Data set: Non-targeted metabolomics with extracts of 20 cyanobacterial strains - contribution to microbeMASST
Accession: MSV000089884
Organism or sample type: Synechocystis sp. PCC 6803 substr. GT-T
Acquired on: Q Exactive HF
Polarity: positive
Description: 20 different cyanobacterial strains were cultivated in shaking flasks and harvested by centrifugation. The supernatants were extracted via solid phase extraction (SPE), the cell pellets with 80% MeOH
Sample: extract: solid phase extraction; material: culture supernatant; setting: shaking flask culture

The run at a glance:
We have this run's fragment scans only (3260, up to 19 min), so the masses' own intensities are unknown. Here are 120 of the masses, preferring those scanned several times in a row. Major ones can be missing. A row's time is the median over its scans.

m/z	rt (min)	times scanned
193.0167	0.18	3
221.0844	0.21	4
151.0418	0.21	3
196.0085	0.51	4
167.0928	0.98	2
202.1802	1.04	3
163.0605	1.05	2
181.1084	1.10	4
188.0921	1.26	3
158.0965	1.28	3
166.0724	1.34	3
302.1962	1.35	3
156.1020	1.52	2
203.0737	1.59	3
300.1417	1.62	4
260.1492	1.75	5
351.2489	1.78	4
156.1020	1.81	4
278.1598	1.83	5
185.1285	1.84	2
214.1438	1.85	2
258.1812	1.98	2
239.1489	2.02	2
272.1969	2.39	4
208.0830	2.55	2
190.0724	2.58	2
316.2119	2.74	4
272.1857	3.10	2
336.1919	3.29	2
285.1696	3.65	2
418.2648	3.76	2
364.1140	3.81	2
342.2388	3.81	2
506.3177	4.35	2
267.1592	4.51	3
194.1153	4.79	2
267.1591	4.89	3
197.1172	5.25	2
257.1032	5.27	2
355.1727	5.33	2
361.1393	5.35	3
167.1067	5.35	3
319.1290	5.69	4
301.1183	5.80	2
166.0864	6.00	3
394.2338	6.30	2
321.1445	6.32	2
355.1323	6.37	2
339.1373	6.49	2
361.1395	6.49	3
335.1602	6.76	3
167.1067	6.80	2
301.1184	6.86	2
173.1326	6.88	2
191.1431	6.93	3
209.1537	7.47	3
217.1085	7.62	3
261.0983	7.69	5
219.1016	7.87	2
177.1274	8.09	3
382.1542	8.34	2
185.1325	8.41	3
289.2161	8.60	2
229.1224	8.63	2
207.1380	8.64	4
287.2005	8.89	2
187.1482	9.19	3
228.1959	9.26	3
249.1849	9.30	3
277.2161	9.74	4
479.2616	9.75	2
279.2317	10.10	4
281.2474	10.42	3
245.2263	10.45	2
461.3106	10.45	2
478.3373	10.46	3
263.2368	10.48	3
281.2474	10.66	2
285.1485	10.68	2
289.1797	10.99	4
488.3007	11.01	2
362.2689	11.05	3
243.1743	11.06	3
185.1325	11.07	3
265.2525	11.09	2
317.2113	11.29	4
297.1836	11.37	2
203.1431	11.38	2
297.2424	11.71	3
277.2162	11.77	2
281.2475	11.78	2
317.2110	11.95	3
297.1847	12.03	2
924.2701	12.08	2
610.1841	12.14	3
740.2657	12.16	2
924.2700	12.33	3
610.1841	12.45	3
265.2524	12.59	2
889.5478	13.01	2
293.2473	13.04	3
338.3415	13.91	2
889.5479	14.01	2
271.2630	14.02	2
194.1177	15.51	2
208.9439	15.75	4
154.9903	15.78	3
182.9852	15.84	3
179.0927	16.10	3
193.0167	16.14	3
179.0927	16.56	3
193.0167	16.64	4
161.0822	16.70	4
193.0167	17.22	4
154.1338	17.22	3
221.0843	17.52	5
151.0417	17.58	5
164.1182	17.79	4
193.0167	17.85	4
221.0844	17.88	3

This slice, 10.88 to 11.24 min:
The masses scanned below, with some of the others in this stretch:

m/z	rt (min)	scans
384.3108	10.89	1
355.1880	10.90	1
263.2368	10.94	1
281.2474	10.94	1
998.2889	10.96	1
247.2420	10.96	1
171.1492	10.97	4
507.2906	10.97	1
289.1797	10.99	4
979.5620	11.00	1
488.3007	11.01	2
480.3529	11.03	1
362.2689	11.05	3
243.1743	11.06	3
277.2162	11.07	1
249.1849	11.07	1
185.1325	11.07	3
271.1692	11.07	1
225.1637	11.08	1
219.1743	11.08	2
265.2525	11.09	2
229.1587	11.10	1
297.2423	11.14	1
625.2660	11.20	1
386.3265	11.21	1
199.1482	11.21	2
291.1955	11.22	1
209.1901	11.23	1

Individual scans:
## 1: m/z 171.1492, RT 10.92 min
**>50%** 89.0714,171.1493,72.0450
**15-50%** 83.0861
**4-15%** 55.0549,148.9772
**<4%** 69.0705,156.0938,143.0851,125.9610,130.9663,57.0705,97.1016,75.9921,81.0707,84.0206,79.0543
C9H19N2O+; most likely C9H18N2O as [M+H]+. No structure assigned. Estimated probability 0.90.
Fragment ions:
  55.0549 C4H7+ (C5H12N2O lost)
  72.0450 C3H6NO+ (C6H13N lost)
  83.0861 C6H11+ (C3H8N2O lost)
  89.0714 C3H9N2O+ (C6H10 lost)
  171.1493 C9H19N2O+ (precursor)
Chance of each structure for C9H18N2O [M+H]+:
  3-Cyclohexyl-1,1-dimethylurea, CN(C)C(=O)NC1CCCCC1: 28%
  none of these: 72%

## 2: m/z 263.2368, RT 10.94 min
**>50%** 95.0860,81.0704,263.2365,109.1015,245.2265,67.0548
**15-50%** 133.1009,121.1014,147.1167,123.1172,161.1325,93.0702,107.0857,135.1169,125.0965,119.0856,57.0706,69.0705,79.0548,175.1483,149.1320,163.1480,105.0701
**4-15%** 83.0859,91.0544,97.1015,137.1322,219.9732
The ion is C18H31O+. Estimated probability 1.00. Class: Fatty Acyls.
Fragment ions:
  57.0706 C4H9+
  67.0548 C5H7+ (C13H24O lost)
  69.0705 C5H9+ (C13H22O lost)
  79.0548 C6H7+ (C12H24O lost)
  81.0704 C6H9+ (C12H22O lost)
  83.0859 C6H11+ (C12H20O lost)
  91.0544 C7H7+ (C11H24O lost)
  93.0702 C7H9+ (C11H22O lost)
  95.0860 C7H11+ (C11H20O lost)
  97.1015 C7H13+ (C11H18O lost)
  105.0701 C8H9+ (C10H22O lost)
  107.0857 C8H11+ (C10H20O lost)
  109.1015 C8H13+ (C10H18O lost)
  119.0856 C9H11+ (C9H20O lost)
  121.1014 C9H13+ (C9H18O lost)
  123.1172 C9H15+ (C9H16O lost)
  125.0965 C8H13O+ (C10H18 lost)
  133.1009 C10H13+ (C8H18O lost)
  135.1169 C10H15+ (C8H16O lost)
  137.1322 C10H17+ (C8H14O lost)
  147.1167 C11H15+ (C7H16O lost)
  149.1320 C11H17+ (C7H14O lost)
  161.1325 C12H17+ (C6H14O lost)
  163.1480 C12H19+ (C6H12O lost)
  175.1483 C13H19+ (C5H12O lost)
  245.2265 C18H29+ (H2O lost)
  263.2365 C18H31O+ (precursor)

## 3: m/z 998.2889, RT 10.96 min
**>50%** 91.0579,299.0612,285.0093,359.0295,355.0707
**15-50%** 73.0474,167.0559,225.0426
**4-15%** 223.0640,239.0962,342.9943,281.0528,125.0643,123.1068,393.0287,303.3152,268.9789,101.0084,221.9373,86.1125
Likely siloxane background ion. Estimated probability 0.95.

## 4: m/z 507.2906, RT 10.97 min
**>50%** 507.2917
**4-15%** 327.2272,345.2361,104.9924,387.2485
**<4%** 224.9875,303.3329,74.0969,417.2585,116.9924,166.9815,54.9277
Mass differences fit C6H12O6 to 327.2272. Low-mass fragments fit 74.0969 C4H12N+. No formula scored well. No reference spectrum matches.

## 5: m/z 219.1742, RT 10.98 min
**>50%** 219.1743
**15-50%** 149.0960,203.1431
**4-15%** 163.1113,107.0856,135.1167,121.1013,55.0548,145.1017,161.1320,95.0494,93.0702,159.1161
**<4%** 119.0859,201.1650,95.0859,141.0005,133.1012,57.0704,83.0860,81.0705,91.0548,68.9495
The ion is C15H23O+. Estimated probability 1.00.
Fragment ions:
  55.0548 C4H7+ (C11H16O lost)
  57.0704 C4H9+ (C11H14O lost)
  81.0705 C6H9+ (C9H14O lost)
  83.0860 C6H11+ (C9H12O lost)
  91.0548 C7H7+ (C8H16O lost)
  93.0702 C7H9+ (C8H14O lost)
  95.0494 C6H7O+ (C9H16 lost)
  95.0859 C7H11+ (C8H12O lost)
  107.0856 C8H11+ (C7H12O lost)
  119.0859 C9H11+ (C6H12O lost)
  121.1013 C9H13+ (C6H10O lost)
  133.1012 C10H13+ (C5H10O lost)
  135.1167 C10H15+ (C5H8O lost)
  145.1017 C11H13+ (C4H10O lost)
  149.0960 C10H13O+ (C5H10 lost)
  161.1320 C12H17+ (C3H6O lost)
  163.1113 C11H15O+ (C4H8 lost)
  201.1650 C15H21+ (H2O lost)
  203.1431 C14H19O+ (CH4 lost)
  219.1743 C15H23O+ (precursor)

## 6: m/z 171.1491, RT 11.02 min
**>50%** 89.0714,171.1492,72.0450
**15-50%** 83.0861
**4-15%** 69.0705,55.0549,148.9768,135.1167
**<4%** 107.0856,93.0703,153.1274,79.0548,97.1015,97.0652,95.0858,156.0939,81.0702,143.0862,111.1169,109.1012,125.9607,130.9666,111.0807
C9H19N2O+; most likely C9H18N2O as [M+H]+. No structure assigned. Estimated probability 0.91.
Fragment ions:
  55.0549 C4H7+ (C5H12N2O lost)
  69.0705 C5H9+ (C4H10N2O lost)
  72.0450 C3H6NO+ (C6H13N lost)
  83.0861 C6H11+ (C3H8N2O lost)
  89.0714 C3H9N2O+ (C6H10 lost)
  171.1492 C9H19N2O+ (precursor)
Chance of each structure for C9H18N2O [M+H]+:
  3-Cyclohexyl-1,1-dimethylurea, CN(C)C(=O)NC1CCCCC1: 49%
  none of these: 51%

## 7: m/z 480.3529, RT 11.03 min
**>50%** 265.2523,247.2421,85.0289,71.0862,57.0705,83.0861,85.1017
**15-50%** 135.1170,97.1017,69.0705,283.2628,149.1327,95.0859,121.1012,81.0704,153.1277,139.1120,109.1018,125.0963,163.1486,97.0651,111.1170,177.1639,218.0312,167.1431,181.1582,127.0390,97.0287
C24H50NO8+; most likely C24H46O8 as [M+NH4]+. No structure assigned. Estimated probability 0.97.
Fragment ions:
  57.0705 C4H9+
  69.0705 C5H9+
  71.0862 C5H11+
  81.0704 C6H9+
  83.0861 C6H11+
  85.0289 C4H5O2+
  85.1017 C6H13+
  95.0859 C7H11+
  97.0287 C5H5O2+
  97.0651 C6H9O+
  97.1017 C7H13+
  109.1018 C8H13+
  111.1170 C8H15+
  121.1012 C9H13+
  125.0963 C8H13O+
  127.0390 C6H7O3+
  135.1170 C10H15+
  139.1120 C9H15O+
  149.1327 C11H17+
  153.1277 C10H17O+
  163.1486 C12H19+
  167.1431 C11H19O+
  177.1639 C13H21+
  181.1582 C12H21O+
  247.2421 C18H31+

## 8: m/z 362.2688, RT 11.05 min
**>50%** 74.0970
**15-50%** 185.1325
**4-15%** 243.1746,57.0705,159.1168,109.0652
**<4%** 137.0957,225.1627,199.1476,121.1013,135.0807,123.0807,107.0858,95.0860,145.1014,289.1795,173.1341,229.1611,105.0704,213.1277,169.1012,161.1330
The ion is C22H36NO3+. Estimated probability 1.00.
Fragment ions:
  57.0705 C4H9+
  74.0970 C4H12N+
  109.0652 C7H9O+
  159.1168 C12H15+
  185.1325 C14H17+ (C8H19NO3 lost)
  243.1746 C17H23O+ (C5H13NO2 lost)

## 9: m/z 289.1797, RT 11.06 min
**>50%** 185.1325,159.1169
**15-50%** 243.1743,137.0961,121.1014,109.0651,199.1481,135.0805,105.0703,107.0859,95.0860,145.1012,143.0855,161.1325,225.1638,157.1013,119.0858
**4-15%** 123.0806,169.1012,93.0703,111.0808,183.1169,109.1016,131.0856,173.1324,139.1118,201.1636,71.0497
The ion is C18H25O3+. Estimated probability 1.00.
Fragment ions:
  71.0497 C4H7O+
  93.0703 C7H9+ (C11H16O3 lost)
  95.0860 C7H11+ (C11H14O3 lost)
  105.0703 C8H9+ (C10H16O3 lost)
  107.0859 C8H11+ (C10H14O3 lost)
  109.0651 C7H9O+ (C11H16O2 lost)
  109.1016 C8H13+ (C10H12O3 lost)
  111.0808 C7H11O+ (C11H14O2 lost)
  119.0858 C9H11+ (C9H14O3 lost)
  121.1014 C9H13+ (C9H12O3 lost)
  123.0806 C8H11O+ (C10H14O2 lost)
  131.0856 C10H11+ (C8H14O3 lost)
  135.0805 C9H11O+ (C9H14O2 lost)
  137.0961 C9H13O+ (C9H12O2 lost)
  139.1118 C9H15O+ (C9H10O2 lost)
  143.0855 C11H11+ (C7H14O3 lost)
  145.1012 C11H13+ (C7H12O3 lost)
  157.1013 C12H13+ (C6H12O3 lost)
  159.1169 C12H15+ (C6H10O3 lost)
  161.1325 C12H17+ (C6H8O3 lost)
  169.1012 C13H13+ (C5H12O3 lost)
  173.1324 C13H17+ (C5H8O3 lost)
  183.1169 C14H15+ (C4H10O3 lost)
  185.1325 C14H17+ (C4H8O3 lost)
  199.1481 C15H19+ (C3H6O3 lost)
  201.1636 C15H21+ (C3H4O3 lost)
  225.1638 C17H21+ (CH2O2 + H2O lost)
  243.1743 C17H23O+ (CH2O2 lost)
Chance of each structure for C18H24O3 [M+H]+:
  CC(=O)C=CC=C(C)C=CC1=C(C)CCCC1(C)C(=O)O (in silico): 10%
  CC1C=C2C3C(CCC2(C)C)OC(=O)C32CCC(=O)C12C: 5%
  none of these: 85%

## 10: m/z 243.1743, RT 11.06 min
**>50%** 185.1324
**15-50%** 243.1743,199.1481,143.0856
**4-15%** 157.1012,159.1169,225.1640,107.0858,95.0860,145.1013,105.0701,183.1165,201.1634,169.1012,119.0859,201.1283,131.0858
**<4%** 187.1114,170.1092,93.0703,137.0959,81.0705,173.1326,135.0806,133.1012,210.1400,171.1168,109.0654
The ion is C17H23O+. Possibly formed in the source. Estimated probability 0.99.
Fragment ions:
  95.0860 C7H11+ (C10H12O lost)
  105.0701 C8H9+ (C9H14O lost)
  107.0858 C8H11+ (C9H12O lost)
  119.0859 C9H11+ (C8H12O lost)
  131.0858 C10H11+ (C7H12O lost)
  143.0856 C11H11+ (C6H12O lost)
  145.1013 C11H13+ (C6H10O lost)
  157.1012 C12H13+ (C5H10O lost)
  159.1169 C12H15+ (C5H8O lost)
  169.1012 C13H13+ (C4H10O lost)
  183.1165 C14H15+ (C3H8O lost)
  185.1324 C14H17+ (C3H6O lost)
  199.1481 C15H19+ (C2H4O lost)
  201.1283 C14H17O+ (C3H6 lost)
  201.1634 C15H21+ (C2H2O lost)
  225.1640 C17H21+ (H2O lost)
  243.1743 C17H23O+ (precursor)

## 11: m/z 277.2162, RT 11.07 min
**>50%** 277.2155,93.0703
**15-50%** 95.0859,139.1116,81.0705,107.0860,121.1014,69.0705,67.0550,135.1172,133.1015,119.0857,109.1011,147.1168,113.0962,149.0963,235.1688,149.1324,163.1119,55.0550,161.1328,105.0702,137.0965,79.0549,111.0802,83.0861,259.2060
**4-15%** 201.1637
The ion is C18H29O2+. Estimated probability 1.00.
Fragment ions:
  55.0550 C4H7+
  67.0550 C5H7+
  69.0705 C5H9+
  79.0549 C6H7+ (C12H22O2 lost)
  81.0705 C6H9+ (C12H20O2 lost)
  83.0861 C6H11+ (C12H18O2 lost)
  93.0703 C7H9+ (C11H20O2 lost)
  95.0859 C7H11+ (C11H18O2 lost)
  105.0702 C8H9+ (C10H20O2 lost)
  107.0860 C8H11+ (C10H18O2 lost)
  109.1011 C8H13+ (C10H16O2 lost)
  111.0802 C7H11O+ (C11H18O lost)
  113.0962 C7H13O+ (C11H16O lost)
  119.0857 C9H11+ (C9H18O2 lost)
  121.1014 C9H13+ (C9H16O2 lost)
  133.1015 C10H13+ (C8H16O2 lost)
  135.1172 C10H15+ (C8H14O2 lost)
  137.0965 C9H13O+ (C9H16O lost)
  139.1116 C9H15O+ (C9H14O lost)
  147.1168 C11H15+ (C7H14O2 lost)
  149.0963 C10H13O+ (C8H16O lost)
  149.1324 C11H17+ (C7H12O2 lost)
  161.1328 C12H17+ (C6H12O2 lost)
  163.1119 C11H15O+ (C7H14O lost)
  201.1637 C15H21+ (C3H8O2 lost)
  259.2060 C18H27O+ (H2O lost)
  277.2155 C18H29O2+ (precursor)

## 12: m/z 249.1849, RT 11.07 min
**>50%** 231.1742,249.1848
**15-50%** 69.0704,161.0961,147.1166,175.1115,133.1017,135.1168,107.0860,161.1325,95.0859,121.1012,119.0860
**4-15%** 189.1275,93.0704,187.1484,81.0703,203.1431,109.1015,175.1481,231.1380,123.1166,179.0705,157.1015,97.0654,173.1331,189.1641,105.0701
C16H25O2+; most likely C16H24O2 as [M+H]+. No structure assigned. Estimated probability 0.79.
Fragment ions:
  69.0704 C5H9+ (C11H16O2 lost)
  81.0703 C6H9+ (C10H16O2 lost)
  93.0704 C7H9+ (C9H16O2 lost)
  95.0859 C7H11+ (C9H14O2 lost)
  97.0654 C6H9O+ (C10H16O lost)
  105.0701 C8H9+ (C8H16O2 lost)
  107.0860 C8H11+ (C8H14O2 lost)
  109.1015 C8H13+ (C8H12O2 lost)
  119.0860 C9H11+ (C7H14O2 lost)
  121.1012 C9H13+ (C7H12O2 lost)
  123.1166 C9H15+ (C7H10O2 lost)
  133.1017 C10H13+ (C6H12O2 lost)
  135.1168 C10H15+ (C6H10O2 lost)
  147.1166 C11H15+ (C5H10O2 lost)
  161.0961 C11H13O+ (C5H12O lost)
  161.1325 C12H17+ (C4H8O2 lost)
  173.1331 C13H17+ (C3H8O2 lost)
  175.1115 C12H15O+ (C4H10O lost)
  175.1481 C13H19+ (C3H6O2 lost)
  187.1484 C14H19+ (C2H6O2 lost)
  189.1275 C13H17O+ (C3H8O lost)
  189.1641 C14H21+ (C2H4O2 lost)
  203.1431 C14H19O+ (C2H6O lost)
  231.1742 C16H23O+ (H2O lost)
  249.1848 C16H25O2+ (precursor)

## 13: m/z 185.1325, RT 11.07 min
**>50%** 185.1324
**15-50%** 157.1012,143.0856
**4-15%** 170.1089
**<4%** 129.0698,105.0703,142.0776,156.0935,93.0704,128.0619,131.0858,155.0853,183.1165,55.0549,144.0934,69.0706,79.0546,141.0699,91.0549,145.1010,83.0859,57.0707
The ion is C14H17+. Possibly formed in the source. Estimated probability 1.00.
Fragment ions:
  55.0549 C4H7+ (C10H10 lost)
  69.0706 C5H9+ (C9H8 lost)
  79.0546 C6H7+ (C8H10 lost)
  93.0704 C7H9+ (C7H8 lost)
  105.0703 C8H9+ (C6H8 lost)
  128.0619 C10H8+•
  129.0698 C10H9+ (C4H8 lost)
  131.0858 C10H11+ (C4H6 lost)
  141.0699 C11H9+ (C3H8 lost)
  142.0776 C11H10+•
  143.0856 C11H11+ (C3H6 lost)
  155.0853 C12H11+ (C2H6 lost)
  156.0935 C12H12+•
  157.1012 C12H13+ (C2H4 lost)
  170.1089 C13H14+•
  185.1324 C14H17+ (precursor)

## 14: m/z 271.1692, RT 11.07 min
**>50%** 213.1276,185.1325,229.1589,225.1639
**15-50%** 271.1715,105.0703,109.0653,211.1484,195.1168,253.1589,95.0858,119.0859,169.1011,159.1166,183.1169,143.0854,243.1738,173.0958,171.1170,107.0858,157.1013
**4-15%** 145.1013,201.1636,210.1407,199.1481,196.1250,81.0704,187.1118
The ion is C18H23O2+. Estimated probability 0.99.
Fragment ions:
  81.0704 C6H9+ (C12H14O2 lost)
  95.0858 C7H11+ (C11H12O2 lost)
  105.0703 C8H9+ (C10H14O2 lost)
  107.0858 C8H11+ (C10H12O2 lost)
  109.0653 C7H9O+ (C11H14O lost)
  119.0859 C9H11+ (C9H12O2 lost)
  143.0854 C11H11+ (C7H12O2 lost)
  145.1013 C11H13+ (C7H10O2 lost)
  157.1013 C12H13+ (C6H10O2 lost)
  159.1166 C12H15+ (C6H8O2 lost)
  169.1011 C13H13+ (C5H10O2 lost)
  171.1170 C13H15+ (C5H8O2 lost)
  173.0958 C12H13O+ (C6H10O lost)
  183.1169 C14H15+ (C4H8O2 lost)
  185.1325 C14H17+ (C4H6O2 lost)
  187.1118 C13H15O+ (C5H8O lost)
  195.1168 C15H15+ (C3H8O2 lost)
  196.1250 C15H16+•
  199.1481 C15H19+ (C3H4O2 lost)
  201.1636 C15H21+ (C3H2O2 lost)
  210.1407 C16H18+•
  211.1484 C16H19+ (C2H4O2 lost)
  213.1276 C15H17O+ (C3H6O lost)
  225.1639 C17H21+ (CH2O2 lost)
  229.1589 C16H21O+ (C2H2O lost)
  253.1589 C18H21O+ (H2O lost)
  271.1715 C18H23O2+ (precursor)

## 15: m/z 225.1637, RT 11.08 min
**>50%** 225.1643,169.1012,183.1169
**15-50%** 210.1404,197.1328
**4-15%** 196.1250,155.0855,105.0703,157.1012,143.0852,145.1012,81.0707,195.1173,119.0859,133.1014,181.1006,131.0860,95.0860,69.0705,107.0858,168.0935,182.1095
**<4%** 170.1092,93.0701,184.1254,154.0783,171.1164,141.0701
The ion is C17H21+. Possibly formed in the source. Estimated probability 1.00.
Fragment ions:
  69.0705 C5H9+ (C12H12 lost)
  81.0707 C6H9+ (C11H12 lost)
  93.0701 C7H9+ (C10H12 lost)
  95.0860 C7H11+ (C10H10 lost)
  105.0703 C8H9+ (C9H12 lost)
  107.0858 C8H11+ (C9H10 lost)
  119.0859 C9H11+ (C8H10 lost)
  131.0860 C10H11+ (C7H10 lost)
  133.1014 C10H13+ (C7H8 lost)
  143.0852 C11H11+ (C6H10 lost)
  145.1012 C11H13+ (C6H8 lost)
  155.0855 C12H11+ (C5H10 lost)
  157.1012 C12H13+ (C5H8 lost)
  169.1012 C13H13+ (C4H8 lost)
  183.1169 C14H15+ (C3H6 lost)
  195.1173 C15H15+ (C2H6 lost)
  196.1250 C15H16+•
  197.1328 C15H17+ (C2H4 lost)
  210.1404 C16H18+•
  225.1643 C17H21+ (precursor)

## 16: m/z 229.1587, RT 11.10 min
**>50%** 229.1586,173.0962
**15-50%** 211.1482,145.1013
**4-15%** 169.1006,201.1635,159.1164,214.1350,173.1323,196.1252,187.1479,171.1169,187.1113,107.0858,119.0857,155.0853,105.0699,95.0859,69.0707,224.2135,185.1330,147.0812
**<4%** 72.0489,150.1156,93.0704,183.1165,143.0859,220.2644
The ion is C16H21O+. Estimated probability 1.00.
Fragment ions:
  69.0707 C5H9+ (C11H12O lost)
  93.0704 C7H9+ (C9H12O lost)
  95.0859 C7H11+ (C9H10O lost)
  105.0699 C8H9+ (C8H12O lost)
  107.0858 C8H11+ (C8H10O lost)
  119.0857 C9H11+ (C7H10O lost)
  143.0859 C11H11+ (C5H10O lost)
  145.1013 C11H13+ (C5H8O lost)
  147.0812 C10H11O+ (C6H10 lost)
  155.0853 C12H11+ (C4H10O lost)
  159.1164 C12H15+ (C4H6O lost)
  171.1169 C13H15+ (C3H6O lost)
  173.0962 C12H13O+ (C4H8 lost)
  173.1323 C13H17+ (C3H4O lost)
  183.1165 C14H15+ (C2H6O lost)
  185.1330 C14H17+ (C2H4O lost)
  187.1113 C13H15O+ (C3H6 lost)
  187.1479 C14H19+ (C2H2O lost)
  196.1252 C15H16+•
  201.1635 C15H21+ (CO lost)
  211.1482 C16H19+ (H2O lost)
  214.1350 C15H18O+•
  229.1586 C16H21O+ (precursor)

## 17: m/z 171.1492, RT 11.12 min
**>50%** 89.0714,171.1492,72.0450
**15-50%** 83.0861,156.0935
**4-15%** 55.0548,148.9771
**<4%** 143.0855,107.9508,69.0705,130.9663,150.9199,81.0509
C9H19N2O+; most likely C9H18N2O as [M+H]+. No structure assigned. Estimated probability 0.90.
Fragment ions:
  55.0548 C4H7+ (C5H12N2O lost)
  72.0450 C3H6NO+ (C6H13N lost)
  83.0861 C6H11+ (C3H8N2O lost)
  89.0714 C3H9N2O+ (C6H10 lost)
  171.1492 C9H19N2O+ (precursor)
Chance of each structure for C9H18N2O [M+H]+:
  3-Cyclohexyl-1,1-dimethylurea, CN(C)C(=O)NC1CCCCC1: 28%
  none of these: 72%

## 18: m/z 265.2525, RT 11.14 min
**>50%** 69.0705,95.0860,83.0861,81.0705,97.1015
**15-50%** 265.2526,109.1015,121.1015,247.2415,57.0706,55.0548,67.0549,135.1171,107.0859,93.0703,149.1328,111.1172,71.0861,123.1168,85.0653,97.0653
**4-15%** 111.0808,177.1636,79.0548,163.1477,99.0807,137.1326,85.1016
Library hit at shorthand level: FA 18:1 | C18H34O2 | [M+H-H2O]+.
Fragment ions:
  55.0548 C4H7+
  57.0706 C4H9+
  67.0549 C5H7+ (C13H26O lost)
  69.0705 C5H9+ (C13H24O lost)
  71.0861 C5H11+ (C13H22O lost)
  79.0548 C6H7+ (C12H26O lost)
  81.0705 C6H9+ (C12H24O lost)
  83.0861 C6H11+ (C12H22O lost)
  85.0653 C5H9O+ (C13H24 lost)
  85.1016 C6H13+ (C12H20O lost)
  93.0703 C7H9+ (C11H24O lost)
  95.0860 C7H11+ (C11H22O lost)
  97.0653 C6H9O+ (C12H24 lost)
  97.1015 C7H13+ (C11H20O lost)
  99.0807 C6H11O+ (C12H22 lost)
  107.0859 C8H11+ (C10H22O lost)
  109.1015 C8H13+ (C10H20O lost)
  111.0808 C7H11O+ (C11H22 lost)
  111.1172 C8H15+ (C10H18O lost)
  121.1015 C9H13+ (C9H20O lost)
  123.1168 C9H15+ (C9H18O lost)
  135.1171 C10H15+ (C8H18O lost)
  137.1326 C10H17+ (C8H16O lost)
  149.1328 C11H17+ (C7H16O lost)
  163.1477 C12H19+ (C6H14O lost)
  177.1636 C13H21+ (C5H12O lost)
  265.2526 C18H33O+ (precursor)

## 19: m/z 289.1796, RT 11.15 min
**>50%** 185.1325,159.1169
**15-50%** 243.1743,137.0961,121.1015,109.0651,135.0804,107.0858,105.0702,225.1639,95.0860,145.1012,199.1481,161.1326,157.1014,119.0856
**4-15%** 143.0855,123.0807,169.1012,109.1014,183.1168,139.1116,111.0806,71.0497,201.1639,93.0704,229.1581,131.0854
The ion is C18H25O3+. Estimated probability 1.00.
Fragment ions:
  71.0497 C4H7O+
  93.0704 C7H9+ (C11H16O3 lost)
  95.0860 C7H11+ (C11H14O3 lost)
  105.0702 C8H9+ (C10H16O3 lost)
  107.0858 C8H11+ (C10H14O3 lost)
  109.0651 C7H9O+ (C11H16O2 lost)
  109.1014 C8H13+ (C10H12O3 lost)
  111.0806 C7H11O+ (C11H14O2 lost)
  119.0856 C9H11+ (C9H14O3 lost)
  121.1015 C9H13+ (C9H12O3 lost)
  123.0807 C8H11O+ (C10H14O2 lost)
  131.0854 C10H11+ (C8H14O3 lost)
  135.0804 C9H11O+ (C9H14O2 lost)
  137.0961 C9H13O+ (C9H12O2 lost)
  139.1116 C9H15O+ (C9H10O2 lost)
  143.0855 C11H11+ (C7H14O3 lost)
  145.1012 C11H13+ (C7H12O3 lost)
  157.1014 C12H13+ (C6H12O3 lost)
  159.1169 C12H15+ (C6H10O3 lost)
  161.1326 C12H17+ (C6H8O3 lost)
  169.1012 C13H13+ (C5H12O3 lost)
  183.1168 C14H15+ (C4H10O3 lost)
  185.1325 C14H17+ (C4H8O3 lost)
  199.1481 C15H19+ (C3H6O3 lost)
  201.1639 C15H21+ (C3H4O3 lost)
  225.1639 C17H21+ (CH2O2 + H2O lost)
  243.1743 C17H23O+ (CH2O2 lost)

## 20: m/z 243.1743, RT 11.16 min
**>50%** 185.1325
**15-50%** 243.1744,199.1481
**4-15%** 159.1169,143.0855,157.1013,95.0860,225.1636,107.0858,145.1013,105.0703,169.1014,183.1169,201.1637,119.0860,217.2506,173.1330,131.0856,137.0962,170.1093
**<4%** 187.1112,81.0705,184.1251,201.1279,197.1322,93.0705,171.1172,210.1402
The ion is C17H23O+. Possibly formed in the source. Estimated probability 0.99.
Fragment ions:
  95.0860 C7H11+ (C10H12O lost)
  105.0703 C8H9+ (C9H14O lost)
  107.0858 C8H11+ (C9H12O lost)
  119.0860 C9H11+ (C8H12O lost)
  131.0856 C10H11+ (C7H12O lost)
  137.0962 C9H13O+ (C8H10 lost)
  143.0855 C11H11+ (C6H12O lost)
  145.1013 C11H13+ (C6H10O lost)
  157.1013 C12H13+ (C5H10O lost)
  159.1169 C12H15+ (C5H8O lost)
  169.1014 C13H13+ (C4H10O lost)
  173.1330 C13H17+ (C4H6O lost)
  183.1169 C14H15+ (C3H8O lost)
  185.1325 C14H17+ (C3H6O lost)
  199.1481 C15H19+ (C2H4O lost)
  201.1637 C15H21+ (C2H2O lost)
  225.1636 C17H21+ (H2O lost)
  243.1744 C17H23O+ (precursor)

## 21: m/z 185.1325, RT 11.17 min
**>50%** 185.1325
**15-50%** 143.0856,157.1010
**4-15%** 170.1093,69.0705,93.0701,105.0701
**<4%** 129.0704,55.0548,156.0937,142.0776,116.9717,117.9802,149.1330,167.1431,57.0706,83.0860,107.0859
The ion is C14H17+. Possibly formed in the source. Estimated probability 1.00.
Fragment ions:
  55.0548 C4H7+ (C10H10 lost)
  57.0706 C4H9+ (C10H8 lost)
  69.0705 C5H9+ (C9H8 lost)
  83.0860 C6H11+ (C8H6 lost)
  93.0701 C7H9+ (C7H8 lost)
  105.0701 C8H9+ (C6H8 lost)
  107.0859 C8H11+ (C6H6 lost)
  129.0704 C10H9+ (C4H8 lost)
  142.0776 C11H10+•
  143.0856 C11H11+ (C3H6 lost)
  156.0937 C12H12+•
  157.1010 C12H13+ (C2H4 lost)
  170.1093 C13H14+•
  185.1325 C14H17+ (precursor)

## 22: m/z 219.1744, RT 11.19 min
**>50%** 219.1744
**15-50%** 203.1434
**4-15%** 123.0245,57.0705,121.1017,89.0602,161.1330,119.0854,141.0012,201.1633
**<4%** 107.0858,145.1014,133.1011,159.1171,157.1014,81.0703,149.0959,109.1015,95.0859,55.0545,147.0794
The ion is C15H23O+. Estimated probability 1.00.
Fragment ions:
  55.0545 C4H7+ (C11H16O lost)
  57.0705 C4H9+ (C11H14O lost)
  81.0703 C6H9+ (C9H14O lost)
  95.0859 C7H11+ (C8H12O lost)
  107.0858 C8H11+ (C7H12O lost)
  109.1015 C8H13+ (C7H10O lost)
  119.0854 C9H11+ (C6H12O lost)
  121.1017 C9H13+ (C6H10O lost)
  133.1011 C10H13+ (C5H10O lost)
  145.1014 C11H13+ (C4H10O lost)
  149.0959 C10H13O+ (C5H10 lost)
  157.1014 C12H13+
  159.1171 C12H15+ (C3H8O lost)
  161.1330 C12H17+ (C3H6O lost)
  201.1633 C15H21+ (H2O lost)
  203.1434 C14H19O+ (CH4 lost)
  219.1744 C15H23O+ (precursor)
Chance of each structure for C15H24O2 [M+H-H2O]+:
  3,5-Di-tert-butyl-4-hydroxybenzyl alcohol, CC(C)(C)c1cc(CO)cc(C(C)(C)C)c1O: 44%
  none of these: 56%

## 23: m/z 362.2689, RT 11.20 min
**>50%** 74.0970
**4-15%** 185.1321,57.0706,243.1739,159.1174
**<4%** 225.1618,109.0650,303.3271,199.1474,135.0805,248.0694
The ion is C22H36NO3+. Estimated probability 1.00.
Fragment ions:
  57.0706 C4H9+
  74.0970 C4H12N+
  159.1174 C12H15+
  185.1321 C14H17+ (C8H19NO3 lost)

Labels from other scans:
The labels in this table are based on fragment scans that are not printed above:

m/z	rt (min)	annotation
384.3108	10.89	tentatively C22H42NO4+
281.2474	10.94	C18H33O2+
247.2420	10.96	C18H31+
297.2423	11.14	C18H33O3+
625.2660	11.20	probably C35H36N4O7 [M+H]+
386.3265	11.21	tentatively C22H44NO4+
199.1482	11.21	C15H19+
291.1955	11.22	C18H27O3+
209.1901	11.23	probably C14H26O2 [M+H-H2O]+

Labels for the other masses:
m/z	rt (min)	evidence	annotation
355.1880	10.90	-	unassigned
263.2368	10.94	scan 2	C18H31O+
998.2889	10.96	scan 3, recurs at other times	probably a siloxane background ion (perhaps background, or a peak's tail)
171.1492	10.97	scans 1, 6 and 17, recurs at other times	probably C9H18N2O [M+H]+ (perhaps background, or a peak's tail)
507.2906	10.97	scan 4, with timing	probably [M+2Na-H]+ of the molecule that gives 480.3529 (C24H46O8)
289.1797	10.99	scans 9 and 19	C18H25O3+
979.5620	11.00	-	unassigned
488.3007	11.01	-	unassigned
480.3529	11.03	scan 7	probably C24H46O8 [M+NH4]+
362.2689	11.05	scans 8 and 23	C22H36NO3+
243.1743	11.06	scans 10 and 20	C17H23O+
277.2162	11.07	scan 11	C18H29O2+
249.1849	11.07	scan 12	probably C16H24O2 [M+H]+
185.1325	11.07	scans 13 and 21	C14H17+
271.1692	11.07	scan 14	C18H23O2+
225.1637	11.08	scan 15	C17H21+
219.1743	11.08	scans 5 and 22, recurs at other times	C15H23O+ (perhaps background, or a peak's tail)
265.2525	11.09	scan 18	putatively FA 18:1, C18H34O2 [M+H-H2O]+
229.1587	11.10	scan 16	C16H21O+

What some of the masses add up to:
- At 11.03 min, 2 masses probably come from one molecule, C24H46O8: 480.3529 [M+NH4]+ and 507.2906 [M+2Na-H]+.